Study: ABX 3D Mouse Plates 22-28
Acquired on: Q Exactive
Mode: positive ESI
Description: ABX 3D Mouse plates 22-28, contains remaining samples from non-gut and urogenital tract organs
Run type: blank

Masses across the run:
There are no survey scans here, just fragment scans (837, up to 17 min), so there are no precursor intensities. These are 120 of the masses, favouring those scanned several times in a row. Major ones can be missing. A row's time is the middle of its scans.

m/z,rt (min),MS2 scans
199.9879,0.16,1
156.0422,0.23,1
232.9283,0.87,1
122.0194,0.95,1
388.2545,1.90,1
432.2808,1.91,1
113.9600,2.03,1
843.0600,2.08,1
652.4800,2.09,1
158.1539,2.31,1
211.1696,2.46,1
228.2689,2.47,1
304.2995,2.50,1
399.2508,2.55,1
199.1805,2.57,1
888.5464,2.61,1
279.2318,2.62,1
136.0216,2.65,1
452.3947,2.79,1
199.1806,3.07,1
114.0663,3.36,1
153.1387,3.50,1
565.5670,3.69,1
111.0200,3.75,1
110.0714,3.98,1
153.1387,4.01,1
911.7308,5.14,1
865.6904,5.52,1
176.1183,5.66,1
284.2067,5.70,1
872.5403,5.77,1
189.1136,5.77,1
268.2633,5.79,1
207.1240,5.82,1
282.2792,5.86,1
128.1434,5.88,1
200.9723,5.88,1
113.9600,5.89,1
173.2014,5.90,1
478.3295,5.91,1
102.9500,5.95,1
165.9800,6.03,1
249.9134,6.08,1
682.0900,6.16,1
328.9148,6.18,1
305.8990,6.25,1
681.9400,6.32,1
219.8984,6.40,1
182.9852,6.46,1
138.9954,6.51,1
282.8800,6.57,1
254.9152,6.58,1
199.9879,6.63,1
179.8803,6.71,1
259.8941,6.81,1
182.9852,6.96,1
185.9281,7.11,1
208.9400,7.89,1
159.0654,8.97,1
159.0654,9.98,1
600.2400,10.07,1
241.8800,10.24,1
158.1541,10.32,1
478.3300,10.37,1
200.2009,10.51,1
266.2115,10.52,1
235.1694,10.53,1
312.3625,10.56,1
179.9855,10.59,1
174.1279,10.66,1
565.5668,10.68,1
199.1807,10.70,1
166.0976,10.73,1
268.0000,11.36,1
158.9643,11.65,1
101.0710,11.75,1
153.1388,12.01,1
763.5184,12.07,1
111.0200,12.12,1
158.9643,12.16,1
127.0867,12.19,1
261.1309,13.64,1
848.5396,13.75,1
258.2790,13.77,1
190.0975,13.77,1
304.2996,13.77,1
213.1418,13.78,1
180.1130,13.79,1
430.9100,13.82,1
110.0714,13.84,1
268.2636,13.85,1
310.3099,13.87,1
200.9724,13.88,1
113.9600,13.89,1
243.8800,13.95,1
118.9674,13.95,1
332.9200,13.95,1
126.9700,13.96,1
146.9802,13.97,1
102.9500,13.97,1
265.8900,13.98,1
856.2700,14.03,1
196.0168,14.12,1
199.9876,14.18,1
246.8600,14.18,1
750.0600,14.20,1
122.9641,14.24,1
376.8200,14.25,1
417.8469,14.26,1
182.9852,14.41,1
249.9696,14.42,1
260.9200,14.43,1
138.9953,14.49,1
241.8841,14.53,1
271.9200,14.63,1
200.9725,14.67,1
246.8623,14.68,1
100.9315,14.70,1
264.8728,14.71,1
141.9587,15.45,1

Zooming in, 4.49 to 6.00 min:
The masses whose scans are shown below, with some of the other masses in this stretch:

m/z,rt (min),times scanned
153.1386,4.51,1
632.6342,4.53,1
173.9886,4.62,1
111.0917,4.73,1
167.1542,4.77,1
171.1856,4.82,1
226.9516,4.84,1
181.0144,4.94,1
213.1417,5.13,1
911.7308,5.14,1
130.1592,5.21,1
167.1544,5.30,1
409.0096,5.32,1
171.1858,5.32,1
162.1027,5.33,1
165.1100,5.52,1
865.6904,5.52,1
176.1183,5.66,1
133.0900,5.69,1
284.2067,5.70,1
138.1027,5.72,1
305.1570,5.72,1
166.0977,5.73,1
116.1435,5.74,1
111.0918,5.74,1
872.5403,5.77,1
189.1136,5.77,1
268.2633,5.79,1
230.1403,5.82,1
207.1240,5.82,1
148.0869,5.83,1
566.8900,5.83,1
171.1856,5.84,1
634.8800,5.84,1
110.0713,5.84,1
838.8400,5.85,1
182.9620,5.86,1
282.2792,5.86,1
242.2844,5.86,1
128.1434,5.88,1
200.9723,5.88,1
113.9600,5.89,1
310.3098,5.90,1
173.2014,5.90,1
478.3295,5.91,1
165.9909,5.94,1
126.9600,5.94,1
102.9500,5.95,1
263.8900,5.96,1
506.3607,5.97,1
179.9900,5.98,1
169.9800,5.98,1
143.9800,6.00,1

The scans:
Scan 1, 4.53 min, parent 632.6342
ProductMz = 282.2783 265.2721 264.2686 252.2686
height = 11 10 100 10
Cer 18:1;O2/24:0, C42H83NO3, [M+H-H2O]+; ceramide by its class-specific fragments. Double-bond positions are not determined.
Peak formulas, by exact mass: m/z 282.2783 C18H36NO+; m/z 264.2686 C18H34N+; m/z 252.2686 C17H34N+

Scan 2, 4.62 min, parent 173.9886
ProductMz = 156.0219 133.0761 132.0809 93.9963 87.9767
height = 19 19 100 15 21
Formula: undetermined. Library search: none.

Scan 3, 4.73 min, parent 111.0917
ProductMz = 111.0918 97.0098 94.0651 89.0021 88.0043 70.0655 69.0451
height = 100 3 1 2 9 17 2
The ion is C6H11N2+.
Peak formulas, by exact mass: m/z 111.0918 C6H11N2+ (precursor); m/z 70.0655 C4H8N+ loss of C2H3N; m/z 69.0451 C3H5N2+ loss of C3H6

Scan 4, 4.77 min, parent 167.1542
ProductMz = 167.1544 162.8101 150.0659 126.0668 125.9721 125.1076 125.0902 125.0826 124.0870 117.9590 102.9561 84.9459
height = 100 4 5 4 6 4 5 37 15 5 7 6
Neutral losses: C3H6 to 125.1076. Formula: undetermined. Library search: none.

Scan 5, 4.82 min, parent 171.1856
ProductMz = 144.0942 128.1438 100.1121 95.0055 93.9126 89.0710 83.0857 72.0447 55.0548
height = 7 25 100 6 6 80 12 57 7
C10H23N2+; most likely C10H22N2 as [M+H]+. No structure assigned.

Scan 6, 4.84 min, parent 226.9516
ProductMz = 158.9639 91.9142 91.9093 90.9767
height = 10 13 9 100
Reads as salt cluster ion.

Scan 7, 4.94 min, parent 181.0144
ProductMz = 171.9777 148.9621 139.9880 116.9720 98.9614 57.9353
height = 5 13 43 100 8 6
Reads as inorganic or metal-containing ion.

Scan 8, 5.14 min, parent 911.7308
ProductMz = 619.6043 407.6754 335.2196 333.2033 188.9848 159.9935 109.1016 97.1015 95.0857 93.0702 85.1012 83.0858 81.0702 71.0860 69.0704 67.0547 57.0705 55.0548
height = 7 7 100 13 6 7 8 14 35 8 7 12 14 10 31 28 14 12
Formula: undetermined. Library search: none.

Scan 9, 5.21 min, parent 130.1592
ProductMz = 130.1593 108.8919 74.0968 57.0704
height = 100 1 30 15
The ion is C8H20N+. Class: Organonitrogen compounds.
Peak formulas, by exact mass: m/z 130.1593 C8H20N+ (precursor); m/z 74.0968 C4H12N+ loss of C4H8; m/z 57.0704 C4H9+ loss of C4H11N

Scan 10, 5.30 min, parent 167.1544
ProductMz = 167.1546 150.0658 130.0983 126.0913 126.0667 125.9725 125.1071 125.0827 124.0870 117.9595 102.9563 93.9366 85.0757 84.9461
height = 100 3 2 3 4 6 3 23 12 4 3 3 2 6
Best ion formula, uncertain: C10H19N2+. Another ion of the same compound would help confirm this.

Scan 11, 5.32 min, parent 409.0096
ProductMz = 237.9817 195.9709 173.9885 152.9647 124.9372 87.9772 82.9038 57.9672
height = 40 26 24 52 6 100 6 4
Reads as inorganic or metal-containing ion.

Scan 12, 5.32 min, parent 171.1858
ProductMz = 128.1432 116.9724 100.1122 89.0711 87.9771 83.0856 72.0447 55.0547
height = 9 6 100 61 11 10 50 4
C10H23N2+; most likely C10H22N2 as [M+H]+. No structure assigned.

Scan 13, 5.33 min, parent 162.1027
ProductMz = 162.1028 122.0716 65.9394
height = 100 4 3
Best ion formula, uncertain: C9H12N3+. This scan alone may not settle the call.
Peak formulas, by exact mass: m/z 162.1028 C9H12N3+ (precursor); m/z 122.0716 C6H8N3+ loss of C3H4

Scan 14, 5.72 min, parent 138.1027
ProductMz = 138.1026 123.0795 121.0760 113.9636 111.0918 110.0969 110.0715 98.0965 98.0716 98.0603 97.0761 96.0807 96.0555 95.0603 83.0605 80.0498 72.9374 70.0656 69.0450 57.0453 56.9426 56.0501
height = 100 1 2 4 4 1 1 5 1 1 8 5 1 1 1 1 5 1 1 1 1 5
The ion is C7H12N3+.
Peak formulas, by exact mass: m/z 138.1026 C7H12N3+ (precursor); m/z 121.0760 C7H9N2+ loss of NH3; m/z 111.0918 C6H11N2+ loss of HCN; m/z 110.0715 C5H8N3+ loss of C2H4; m/z 98.0965 C6H12N+ loss of CN2; m/z 98.0716 C4H8N3+ loss of C3H4; m/z 97.0761 C5H9N2+ loss of C2H3N; m/z 96.0807 C6H10N+ loss of CH2N2; m/z 96.0555 C4H6N3+ loss of C3H6; m/z 95.0603 C5H7N2+ loss of C2H5N; m/z 83.0605 C4H7N2+ loss of C3H5N; m/z 80.0498 C5H6N+ loss of C2H6N2; m/z 70.0656 C4H8N+ loss of C3H4N2; m/z 69.0450 C3H5N2+ loss of C4H7N; m/z 57.0453 C2H5N2+ loss of C5H7N; m/z 56.0501 C3H6N+ loss of C4H6N2

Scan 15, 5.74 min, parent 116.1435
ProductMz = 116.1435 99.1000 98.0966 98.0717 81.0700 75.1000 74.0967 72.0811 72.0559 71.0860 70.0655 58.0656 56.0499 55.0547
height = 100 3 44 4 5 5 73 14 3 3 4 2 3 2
C7H18N+; most likely C7H17N as [M+H]+. No structure assigned. Class: Organonitrogen compounds.
Ranked candidates for C7H17N [M+H]+: 5% N,N-diethylpropan-2-amine, CCN(CC)C(C)C; 5% CCCN(CC)CC; 90% other
Peak formulas, by exact mass: m/z 116.1435 C7H18N+ (precursor); m/z 74.0967 C4H12N+ loss of C3H6; m/z 72.0811 C4H10N+ loss of C3H8

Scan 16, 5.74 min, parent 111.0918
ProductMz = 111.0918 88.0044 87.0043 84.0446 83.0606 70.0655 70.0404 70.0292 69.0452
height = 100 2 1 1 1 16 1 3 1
The ion is C6H11N2+.
Peak formulas, by exact mass: m/z 111.0918 C6H11N2+ (precursor); m/z 83.0606 C4H7N2+ loss of C2H4; m/z 70.0655 C4H8N+ loss of C2H3N

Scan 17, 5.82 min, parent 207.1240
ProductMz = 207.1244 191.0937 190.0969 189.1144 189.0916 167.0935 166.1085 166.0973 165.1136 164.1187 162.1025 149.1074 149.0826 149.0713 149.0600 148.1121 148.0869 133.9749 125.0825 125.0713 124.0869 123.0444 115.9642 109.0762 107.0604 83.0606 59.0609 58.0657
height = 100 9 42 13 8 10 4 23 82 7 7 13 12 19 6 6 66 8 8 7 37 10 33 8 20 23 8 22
The ion is C10H15N4O+.
Peak formulas, by exact mass: m/z 207.1244 C10H15N4O+ (precursor); m/z 191.0937 C9H11N4O+ loss of CH4; m/z 190.0969 C10H12N3O+ loss of NH3; m/z 189.1144 C10H13N4+ loss of H2O; m/z 167.0935 C7H11N4O+ loss of C3H4; m/z 166.0973 C8H12N3O+ loss of C2H3N; m/z 165.1136 C8H13N4+ loss of C2H2O; m/z 164.1187 C9H14N3+ loss of HNCO; m/z 162.1025 C9H12N3+ loss of CH3NO; m/z 149.1074 C9H13N2+ loss of CH2N2O; m/z 149.0826 C7H9N4+ loss of C3H6O; m/z 149.0713 C8H9N2O+ loss of C2H6N2; m/z 148.0869 C8H10N3+ loss of C2H5NO; m/z 125.0825 C5H9N4+ loss of C5H6O; m/z 125.0713 C6H9N2O+ loss of C4H6N2; m/z 124.0869 C6H10N3+ loss of C4H5NO; m/z 109.0762 C6H9N2+ loss of C4H6N2O; m/z 107.0604 C6H7N2+ loss of C4H8N2O; m/z 83.0606 C4H7N2+ loss of C6H8N2O; m/z 59.0609 C2H7N2+ loss of C8H8N2O; m/z 58.0657 C3H8N+ loss of C7H7N3O

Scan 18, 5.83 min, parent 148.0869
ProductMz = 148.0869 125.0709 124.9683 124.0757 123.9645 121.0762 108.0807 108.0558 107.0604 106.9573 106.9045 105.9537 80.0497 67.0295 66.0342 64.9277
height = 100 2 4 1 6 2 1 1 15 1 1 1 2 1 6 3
The ion is C8H10N3+. Possibly formed in the source.
Peak formulas, by exact mass: m/z 148.0869 C8H10N3+ (precursor); m/z 121.0762 C7H9N2+ loss of HCN; m/z 108.0807 C7H10N+ loss of CN2; m/z 108.0558 C5H6N3+ loss of C3H4; m/z 107.0604 C6H7N2+ loss of C2H3N; m/z 80.0497 C5H6N+ loss of C3H4N2; m/z 67.0295 C3H3N2+ loss of C5H7N; m/z 66.0342 C4H4N+ loss of C4H6N2

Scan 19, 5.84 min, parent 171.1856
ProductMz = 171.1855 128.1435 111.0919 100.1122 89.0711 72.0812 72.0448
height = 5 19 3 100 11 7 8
The ion is C10H23N2+.
Peak formulas, by exact mass: m/z 171.1855 C10H23N2+ (precursor); m/z 128.1435 C8H18N+ loss of C2H5N; m/z 100.1122 C6H14N+ loss of C4H9N; m/z 72.0812 C4H10N+ loss of C6H13N

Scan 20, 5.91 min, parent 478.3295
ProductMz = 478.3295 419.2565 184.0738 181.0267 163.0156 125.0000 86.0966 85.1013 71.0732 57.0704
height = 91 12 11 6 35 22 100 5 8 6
[M+H-H2O]+ of LPC 16:0, C24H50NO7P.
Peak formulas, by exact mass: m/z 478.3295 C24H49NO6P+ (precursor); m/z 419.2565 C21H40O6P+ loss of C3H9N; m/z 184.0738 C5H15NO4P+; m/z 181.0267 C5H10O5P+; m/z 163.0156 C5H8O4P+; m/z 125.0000 C2H6O4P+; m/z 86.0966 C5H12N+; m/z 85.1013 C6H13+; m/z 57.0704 C4H9+

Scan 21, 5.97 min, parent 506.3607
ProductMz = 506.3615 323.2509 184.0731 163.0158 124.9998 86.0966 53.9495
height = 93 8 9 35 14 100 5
The ion is C26H53NO6P+. Class: Glycerophospholipids.
Peak formulas, by exact mass: m/z 506.3615 C26H53NO6P+ (precursor); m/z 184.0731 C5H15NO4P+; m/z 163.0158 C5H8O4P+; m/z 124.9998 C2H6O4P+; m/z 86.0966 C5H12N+

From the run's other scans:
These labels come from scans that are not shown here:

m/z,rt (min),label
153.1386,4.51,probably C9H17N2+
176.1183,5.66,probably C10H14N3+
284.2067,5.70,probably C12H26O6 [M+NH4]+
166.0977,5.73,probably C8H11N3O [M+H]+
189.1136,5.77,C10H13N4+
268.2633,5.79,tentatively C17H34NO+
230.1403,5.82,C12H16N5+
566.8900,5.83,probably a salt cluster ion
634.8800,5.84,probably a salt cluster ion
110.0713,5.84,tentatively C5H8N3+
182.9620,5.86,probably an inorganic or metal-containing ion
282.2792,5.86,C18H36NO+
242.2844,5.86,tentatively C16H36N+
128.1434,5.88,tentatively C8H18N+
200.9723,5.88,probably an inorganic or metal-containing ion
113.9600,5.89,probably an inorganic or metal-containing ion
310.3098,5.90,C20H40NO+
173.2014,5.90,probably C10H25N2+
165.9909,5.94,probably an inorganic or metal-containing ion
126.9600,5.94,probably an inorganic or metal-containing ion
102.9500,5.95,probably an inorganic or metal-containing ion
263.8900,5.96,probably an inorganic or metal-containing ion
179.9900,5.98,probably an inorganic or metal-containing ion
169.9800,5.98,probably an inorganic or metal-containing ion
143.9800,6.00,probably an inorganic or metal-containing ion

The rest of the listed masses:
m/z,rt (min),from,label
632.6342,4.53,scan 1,"Cer 18:1;O2/24:0, C42H83NO3 [M+H-H2O]+"
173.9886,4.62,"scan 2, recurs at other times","no label (perhaps background, or a peak's tail)"
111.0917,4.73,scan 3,C6H11N2+
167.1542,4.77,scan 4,no label
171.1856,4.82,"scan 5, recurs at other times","probably C10H22N2 [M+H]+ (perhaps background, or a peak's tail)"
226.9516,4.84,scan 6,probably a salt cluster ion
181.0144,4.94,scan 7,probably an inorganic or metal-containing ion
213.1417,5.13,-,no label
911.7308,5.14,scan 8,no label
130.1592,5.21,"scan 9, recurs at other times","C8H20N+ (perhaps background, or a peak's tail)"
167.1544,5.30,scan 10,tentatively C10H19N2+
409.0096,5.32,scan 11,probably an inorganic or metal-containing ion
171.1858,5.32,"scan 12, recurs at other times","probably C10H22N2 [M+H]+ (perhaps background, or a peak's tail)"
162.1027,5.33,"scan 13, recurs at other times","tentatively C9H12N3+ (perhaps background, or a peak's tail)"
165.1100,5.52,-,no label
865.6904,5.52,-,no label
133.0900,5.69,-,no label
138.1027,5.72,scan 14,C7H12N3+
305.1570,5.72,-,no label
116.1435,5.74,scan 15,probably C7H17N [M+H]+
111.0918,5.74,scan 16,C6H11N2+
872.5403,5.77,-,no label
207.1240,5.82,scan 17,C10H15N4O+
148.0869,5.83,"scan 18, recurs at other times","C8H10N3+ (perhaps background, or a peak's tail)"
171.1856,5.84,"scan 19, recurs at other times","C10H23N2+ (perhaps background, or a peak's tail)"
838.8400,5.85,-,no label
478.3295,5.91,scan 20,"LPC 16:0, C24H50NO7P [M+H-H2O]+"
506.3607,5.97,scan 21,C26H53NO6P+